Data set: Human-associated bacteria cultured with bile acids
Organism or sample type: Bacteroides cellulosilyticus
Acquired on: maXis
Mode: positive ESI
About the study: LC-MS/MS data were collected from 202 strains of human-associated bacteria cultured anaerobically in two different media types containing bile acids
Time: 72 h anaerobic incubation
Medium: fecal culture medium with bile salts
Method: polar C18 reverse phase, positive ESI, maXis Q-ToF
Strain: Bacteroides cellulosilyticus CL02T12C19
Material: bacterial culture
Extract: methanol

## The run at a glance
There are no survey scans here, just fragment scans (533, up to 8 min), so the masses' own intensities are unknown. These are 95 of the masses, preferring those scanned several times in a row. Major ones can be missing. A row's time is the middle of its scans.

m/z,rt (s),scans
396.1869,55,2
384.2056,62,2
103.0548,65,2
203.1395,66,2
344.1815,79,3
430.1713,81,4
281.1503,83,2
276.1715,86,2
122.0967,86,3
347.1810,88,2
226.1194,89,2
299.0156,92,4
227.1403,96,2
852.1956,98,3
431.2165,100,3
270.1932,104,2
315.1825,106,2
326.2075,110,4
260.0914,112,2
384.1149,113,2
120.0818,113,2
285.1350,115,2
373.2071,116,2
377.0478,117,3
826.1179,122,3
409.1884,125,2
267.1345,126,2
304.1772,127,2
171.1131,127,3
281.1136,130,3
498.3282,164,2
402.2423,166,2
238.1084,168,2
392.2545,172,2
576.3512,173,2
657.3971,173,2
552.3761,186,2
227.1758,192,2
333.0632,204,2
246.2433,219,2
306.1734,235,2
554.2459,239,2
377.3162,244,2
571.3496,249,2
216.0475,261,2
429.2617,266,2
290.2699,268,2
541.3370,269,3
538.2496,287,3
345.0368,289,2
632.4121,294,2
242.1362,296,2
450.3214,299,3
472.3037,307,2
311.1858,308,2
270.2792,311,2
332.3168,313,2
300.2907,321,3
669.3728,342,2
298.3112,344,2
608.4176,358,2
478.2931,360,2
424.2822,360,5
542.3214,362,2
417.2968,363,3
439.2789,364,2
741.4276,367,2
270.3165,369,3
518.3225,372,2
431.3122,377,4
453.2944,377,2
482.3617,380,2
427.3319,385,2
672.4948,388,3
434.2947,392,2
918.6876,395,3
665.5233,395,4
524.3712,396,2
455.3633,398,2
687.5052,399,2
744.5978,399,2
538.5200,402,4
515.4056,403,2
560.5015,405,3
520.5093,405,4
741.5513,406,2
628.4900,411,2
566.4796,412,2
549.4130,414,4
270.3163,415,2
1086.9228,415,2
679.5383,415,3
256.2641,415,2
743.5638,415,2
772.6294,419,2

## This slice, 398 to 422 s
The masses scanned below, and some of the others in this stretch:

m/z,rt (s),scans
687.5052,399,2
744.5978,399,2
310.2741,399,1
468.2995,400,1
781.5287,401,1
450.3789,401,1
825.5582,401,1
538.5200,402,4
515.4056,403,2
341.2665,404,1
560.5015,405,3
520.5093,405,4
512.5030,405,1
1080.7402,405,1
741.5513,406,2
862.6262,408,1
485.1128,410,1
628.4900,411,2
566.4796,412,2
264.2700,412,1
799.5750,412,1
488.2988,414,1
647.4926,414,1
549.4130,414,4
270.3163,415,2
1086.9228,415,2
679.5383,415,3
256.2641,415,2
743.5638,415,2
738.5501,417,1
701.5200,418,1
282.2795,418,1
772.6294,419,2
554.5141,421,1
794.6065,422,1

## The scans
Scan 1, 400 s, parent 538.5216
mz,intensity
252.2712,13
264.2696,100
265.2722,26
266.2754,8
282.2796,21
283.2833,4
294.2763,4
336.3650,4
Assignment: Cer 18:1;O2/16:0, C34H67NO3, [M+H]+; ceramide by its class-specific fragments.
Peak assignments:
- m/z 264.2696 C18H34N+
- m/z 282.2796 C18H36NO+
- m/z 336.3650 C23H46N+

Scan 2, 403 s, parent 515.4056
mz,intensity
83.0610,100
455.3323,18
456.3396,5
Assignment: Fragments with one fitting formula: 83.0610 C4H7N2+. Tentative formulas, best first: C28H55N2O6+ 0.18. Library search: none.

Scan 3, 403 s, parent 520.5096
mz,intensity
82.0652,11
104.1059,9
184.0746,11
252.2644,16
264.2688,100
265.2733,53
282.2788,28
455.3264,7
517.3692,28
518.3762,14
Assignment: Elutes with scan 1, and together they fit one molecule, C34H67NO3, as [M+H]+ there and [M+H-H2O]+ here. Cer 18:1;O2/16:0, C34H67NO3, [M+H-H2O]+; ceramide by its class-specific fragments.
Peak assignments:
- m/z 82.0652 C5H8N+
- m/z 264.2688 C18H34N+
- m/z 282.2788 C18H36NO+

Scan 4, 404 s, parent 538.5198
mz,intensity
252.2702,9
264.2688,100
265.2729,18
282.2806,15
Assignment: Lipid: Cer 18:1;O2/16:0 (C34H67NO3, [M+H]+).
Peak assignments:
- m/z 252.2702 C17H34N+
- m/z 264.2688 C18H34N+
- m/z 282.2806 C18H36NO+

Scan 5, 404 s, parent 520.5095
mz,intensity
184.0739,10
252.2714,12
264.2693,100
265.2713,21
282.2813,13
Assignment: Appears at about the same time as scan 1, and together they fit one molecule, C34H67NO3, as [M+H]+ there and [M+H-H2O]+ here. So this ion is probably C34H66NO2+.
Peak assignments:
- m/z 264.2693 C18H34N+
- m/z 282.2813 C18H36NO+

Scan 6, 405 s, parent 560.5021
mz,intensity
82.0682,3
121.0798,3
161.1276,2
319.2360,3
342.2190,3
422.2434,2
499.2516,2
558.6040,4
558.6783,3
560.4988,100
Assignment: Appears at about the same time as scan 1, and the two masses fit one molecule, C34H67NO3, as [M+H]+ there and [M+Na]+ here. So this ion is probably C34H67NNaO3+.

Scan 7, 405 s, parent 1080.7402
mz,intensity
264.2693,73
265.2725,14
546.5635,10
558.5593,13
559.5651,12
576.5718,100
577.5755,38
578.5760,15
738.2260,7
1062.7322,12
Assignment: Likely formula C56H105NO18 ([M+H]+, ion C56H106NO18+). Much of the strong signal is not assigned to this ion.

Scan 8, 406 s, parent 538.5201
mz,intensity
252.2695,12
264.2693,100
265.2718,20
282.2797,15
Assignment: ceramide; Cer 18:1;O2/16:0; C34H67NO3; [M+H]+. Double-bond positions are not determined.
Peak assignments:
- m/z 252.2695 C17H34N+
- m/z 264.2693 C18H34N+
- m/z 282.2797 C18H36NO+

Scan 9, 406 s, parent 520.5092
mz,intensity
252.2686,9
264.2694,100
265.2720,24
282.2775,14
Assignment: Comes out with scan 1, and the two masses fit one molecule, C34H67NO3, as [M+H]+ there and [M+H-H2O]+ here. The ion is then C34H66NO2+.
Peak assignments:
- m/z 252.2686 C17H34N+
- m/z 264.2694 C18H34N+

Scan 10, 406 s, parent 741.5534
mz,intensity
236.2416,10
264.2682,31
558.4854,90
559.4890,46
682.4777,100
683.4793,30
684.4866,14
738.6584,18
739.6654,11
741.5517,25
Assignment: Probably SM 34:1;O3, C39H79N2O7P, as [M+Na]+. (p = 0.89).
Peak assignments:
- m/z 682.4777 C36H70NNaO7P+ (loss of C3H9N)
- m/z 741.5517 C39H79N2NaO7P+ precursor

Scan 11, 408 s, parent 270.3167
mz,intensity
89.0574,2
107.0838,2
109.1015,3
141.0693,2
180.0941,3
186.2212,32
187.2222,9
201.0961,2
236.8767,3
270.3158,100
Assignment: Ion formula C18H40N+; adduct and structure open. (p = 0.95). Likely class: Organonitrogen compounds. A better scan would help confirm this.
Peak assignments:
- m/z 186.2212 C12H28N+ (loss of C6H12)
- m/z 270.3158 C18H40N+ precursor

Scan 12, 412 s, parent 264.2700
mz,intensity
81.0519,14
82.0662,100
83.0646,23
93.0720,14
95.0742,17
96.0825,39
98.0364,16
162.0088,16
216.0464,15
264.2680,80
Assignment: Best ion formula, uncertain: C18H34N+. Possibly formed in the source. Much of the strong signal is not assigned to this ion.

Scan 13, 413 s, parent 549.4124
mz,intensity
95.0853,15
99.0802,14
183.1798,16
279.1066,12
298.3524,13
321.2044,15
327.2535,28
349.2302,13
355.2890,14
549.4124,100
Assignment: Best ion formula, uncertain: C31H58NaO6+. A better scan would help confirm this.

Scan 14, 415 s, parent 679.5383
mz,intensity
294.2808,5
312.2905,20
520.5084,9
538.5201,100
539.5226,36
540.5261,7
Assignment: Likely formula C36H75N2O7P ([M+H]+, ion C36H76N2O7P+). (p = 0.98). Likely class: Organic phosphoric acids and derivatives.
Peak assignments:
- m/z 294.2808 C19H36NO+
- m/z 312.2905 C19H38NO2+
- m/z 520.5084 C34H66NO2+
- m/z 538.5201 C34H68NO3+ (loss of C2H8NO4P)

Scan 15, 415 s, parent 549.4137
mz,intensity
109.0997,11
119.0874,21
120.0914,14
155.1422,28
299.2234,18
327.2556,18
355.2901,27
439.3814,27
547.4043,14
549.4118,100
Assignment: Best ion formula, uncertain: C31H58NaO6+. A better scan would help confirm this.

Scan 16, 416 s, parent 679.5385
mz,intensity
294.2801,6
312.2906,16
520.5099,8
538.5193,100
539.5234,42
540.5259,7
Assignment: [M+H]+ of PE-Cer 34:0;O3, C36H75N2O7P. (p = 0.96).
Peak assignments:
- m/z 294.2801 C19H36NO+
- m/z 312.2906 C19H38NO2+
- m/z 520.5099 C34H66NO2+
- m/z 538.5193 C34H68NO3+ (loss of C2H8NO4P)

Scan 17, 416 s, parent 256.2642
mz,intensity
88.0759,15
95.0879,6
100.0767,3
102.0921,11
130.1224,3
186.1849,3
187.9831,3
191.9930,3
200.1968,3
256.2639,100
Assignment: Likely formula C16H33NO ([M+H]+, ion C16H34NO+). (p = 0.73). Likely class: Fatty Acyls.
Peak assignments:
- m/z 88.0759 C4H10NO+ (loss of C12H24)
- m/z 100.0767 C5H10NO+ (loss of C11H24)
- m/z 102.0921 C5H12NO+ (loss of C11H22)
- m/z 130.1224 C7H16NO+ (loss of C9H18)
- m/z 186.1849 C11H24NO+ (loss of C5H10)
- m/z 256.2639 C16H34NO+ precursor

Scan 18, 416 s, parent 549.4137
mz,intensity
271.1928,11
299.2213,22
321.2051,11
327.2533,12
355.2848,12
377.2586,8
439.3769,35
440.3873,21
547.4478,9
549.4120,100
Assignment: Best ion formula, uncertain: C31H58NaO6+.
Peak assignments:
- m/z 271.1928 C15H27O4+
- m/z 321.2051 C17H30NaO4+
- m/z 549.4120 C31H58NaO6+ precursor

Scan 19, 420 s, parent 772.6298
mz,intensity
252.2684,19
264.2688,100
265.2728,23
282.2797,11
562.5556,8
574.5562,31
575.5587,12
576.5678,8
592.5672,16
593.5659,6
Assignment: Likely formula C44H85NO9 ([M+H]+, ion C44H86NO9+). (p = 0.96).
Peak assignments:
- m/z 252.2684 C17H34N+
- m/z 264.2688 C18H34N+
- m/z 282.2797 C18H36NO+
- m/z 562.5556 C37H72NO2+
- m/z 574.5562 C38H72NO2+ (loss of C6H14O7)
- m/z 592.5672 C38H74NO3+ (loss of C6H12O6)
- m/z 593.5659 C42H73O+

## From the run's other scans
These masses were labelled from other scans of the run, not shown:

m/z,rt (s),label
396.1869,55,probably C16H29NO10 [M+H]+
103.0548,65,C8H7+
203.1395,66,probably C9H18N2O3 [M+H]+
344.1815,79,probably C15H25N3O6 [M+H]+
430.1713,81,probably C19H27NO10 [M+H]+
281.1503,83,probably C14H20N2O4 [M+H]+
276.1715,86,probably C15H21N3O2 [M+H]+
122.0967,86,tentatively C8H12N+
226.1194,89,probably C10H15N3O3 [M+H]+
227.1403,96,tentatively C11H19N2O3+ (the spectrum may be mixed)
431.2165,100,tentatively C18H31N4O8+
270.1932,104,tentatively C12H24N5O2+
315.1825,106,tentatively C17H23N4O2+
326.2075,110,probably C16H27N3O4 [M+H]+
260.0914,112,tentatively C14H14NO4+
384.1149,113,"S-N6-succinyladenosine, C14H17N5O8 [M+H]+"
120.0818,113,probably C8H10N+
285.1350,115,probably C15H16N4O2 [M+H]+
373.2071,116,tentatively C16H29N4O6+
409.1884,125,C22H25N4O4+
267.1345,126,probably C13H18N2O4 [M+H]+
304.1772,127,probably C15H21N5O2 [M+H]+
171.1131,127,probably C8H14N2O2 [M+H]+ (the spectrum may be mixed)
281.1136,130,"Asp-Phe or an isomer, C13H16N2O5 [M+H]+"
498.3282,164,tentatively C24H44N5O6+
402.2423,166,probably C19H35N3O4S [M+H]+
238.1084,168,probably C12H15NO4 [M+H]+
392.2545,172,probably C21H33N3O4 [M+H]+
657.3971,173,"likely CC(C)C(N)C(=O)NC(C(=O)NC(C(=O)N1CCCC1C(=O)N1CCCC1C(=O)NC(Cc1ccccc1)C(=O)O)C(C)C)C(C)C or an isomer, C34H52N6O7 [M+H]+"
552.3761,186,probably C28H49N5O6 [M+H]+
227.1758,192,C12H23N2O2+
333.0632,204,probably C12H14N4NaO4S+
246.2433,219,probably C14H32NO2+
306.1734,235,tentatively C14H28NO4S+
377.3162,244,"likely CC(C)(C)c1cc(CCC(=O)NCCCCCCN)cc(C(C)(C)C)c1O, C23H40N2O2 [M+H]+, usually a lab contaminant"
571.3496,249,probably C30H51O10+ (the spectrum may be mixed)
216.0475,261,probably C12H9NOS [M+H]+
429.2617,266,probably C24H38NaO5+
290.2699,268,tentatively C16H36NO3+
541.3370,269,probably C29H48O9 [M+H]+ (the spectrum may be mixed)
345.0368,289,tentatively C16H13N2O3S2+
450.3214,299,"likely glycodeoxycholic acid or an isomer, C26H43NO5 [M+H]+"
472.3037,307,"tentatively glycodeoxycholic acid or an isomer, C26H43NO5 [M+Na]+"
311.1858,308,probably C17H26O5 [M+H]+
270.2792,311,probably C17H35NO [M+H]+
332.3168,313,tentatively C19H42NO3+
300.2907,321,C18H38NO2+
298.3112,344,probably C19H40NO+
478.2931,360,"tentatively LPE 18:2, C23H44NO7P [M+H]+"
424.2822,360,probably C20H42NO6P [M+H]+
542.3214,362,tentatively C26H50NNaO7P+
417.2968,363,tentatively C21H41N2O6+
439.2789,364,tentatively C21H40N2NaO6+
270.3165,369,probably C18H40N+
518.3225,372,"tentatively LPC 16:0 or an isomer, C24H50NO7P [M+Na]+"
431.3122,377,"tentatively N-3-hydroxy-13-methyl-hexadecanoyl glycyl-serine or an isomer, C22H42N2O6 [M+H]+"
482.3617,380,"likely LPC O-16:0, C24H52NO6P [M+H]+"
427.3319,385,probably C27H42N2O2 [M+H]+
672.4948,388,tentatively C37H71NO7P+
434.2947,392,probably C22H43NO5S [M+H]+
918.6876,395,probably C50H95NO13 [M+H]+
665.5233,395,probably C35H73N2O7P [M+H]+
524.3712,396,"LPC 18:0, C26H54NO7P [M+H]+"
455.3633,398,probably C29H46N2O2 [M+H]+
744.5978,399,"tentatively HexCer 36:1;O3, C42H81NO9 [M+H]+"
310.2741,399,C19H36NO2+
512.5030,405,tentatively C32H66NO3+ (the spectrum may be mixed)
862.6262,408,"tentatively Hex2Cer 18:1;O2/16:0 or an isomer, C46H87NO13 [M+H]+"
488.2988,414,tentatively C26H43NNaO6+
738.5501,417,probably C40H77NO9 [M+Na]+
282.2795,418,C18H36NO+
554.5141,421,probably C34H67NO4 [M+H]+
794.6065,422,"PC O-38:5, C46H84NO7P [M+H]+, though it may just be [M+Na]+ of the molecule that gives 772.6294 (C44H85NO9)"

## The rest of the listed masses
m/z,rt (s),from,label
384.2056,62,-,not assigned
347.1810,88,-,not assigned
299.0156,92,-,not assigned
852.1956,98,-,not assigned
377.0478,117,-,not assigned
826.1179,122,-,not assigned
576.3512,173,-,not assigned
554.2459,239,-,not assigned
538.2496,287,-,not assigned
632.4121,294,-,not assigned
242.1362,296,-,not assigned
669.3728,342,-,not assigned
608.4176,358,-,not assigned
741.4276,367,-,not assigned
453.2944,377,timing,probably [M+Na]+ of the molecule that gives 431.3122 (C22H42N2O6)
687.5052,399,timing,probably [M+Na]+ of the molecule that gives 665.5233 (C35H73N2O7P)
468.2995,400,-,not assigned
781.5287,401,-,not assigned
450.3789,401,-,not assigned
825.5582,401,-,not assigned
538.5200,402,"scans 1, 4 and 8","Cer 18:1;O2/16:0, C34H67NO3 [M+H]+"
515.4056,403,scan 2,not assigned
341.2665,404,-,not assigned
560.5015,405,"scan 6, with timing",probably [M+Na]+ of the molecule that gives 538.5200 (Cer 18:1;O2/16:0)
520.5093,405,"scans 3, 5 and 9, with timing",probably [M+H-H2O]+ of the molecule that gives 538.5200 (Cer 18:1;O2/16:0)
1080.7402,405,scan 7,probably C56H105NO18 [M+H]+ (the spectrum may be mixed)
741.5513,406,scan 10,"likely SM 34:1;O3, C39H79N2O7P [M+Na]+"
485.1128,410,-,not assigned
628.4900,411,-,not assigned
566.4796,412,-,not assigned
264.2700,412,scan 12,tentatively C18H34N+ (the spectrum may be mixed)
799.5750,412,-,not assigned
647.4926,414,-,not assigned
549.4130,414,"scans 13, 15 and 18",tentatively C31H58NaO6+
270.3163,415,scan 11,probably C18H40N+
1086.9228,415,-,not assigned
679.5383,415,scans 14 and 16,"PE-Cer 34:0;O3, C36H75N2O7P [M+H]+"
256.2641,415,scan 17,probably C16H33NO [M+H]+
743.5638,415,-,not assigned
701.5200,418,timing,probably [M+Na]+ of the molecule that gives 679.5383 (PE-Cer 34:0;O3)
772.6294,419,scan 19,probably C44H85NO9 [M+H]+

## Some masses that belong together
- At 377 s, 2 masses probably come from one molecule, tentatively N-3-hydroxy-13-methyl-hexadecanoyl glycyl-serine or an isomer (C22H42N2O6): 431.3122 [M+H]+ and 453.2944 [M+Na]+.
- At 395 s, 2 masses probably come from one molecule, C35H73N2O7P: 665.5233 [M+H]+ and 687.5052 [M+Na]+.
- At 402 s, 3 masses probably come from one molecule, Cer 18:1;O2/16:0 (C34H67NO3): 538.5200 [M+H]+, 560.5015 [M+Na]+ and 520.5093 [M+H-H2O]+.
- At 415 s, 2 masses probably come from one molecule, PE-Cer 34:0;O3 (C36H75N2O7P): 679.5383 [M+H]+ and 701.5200 [M+Na]+.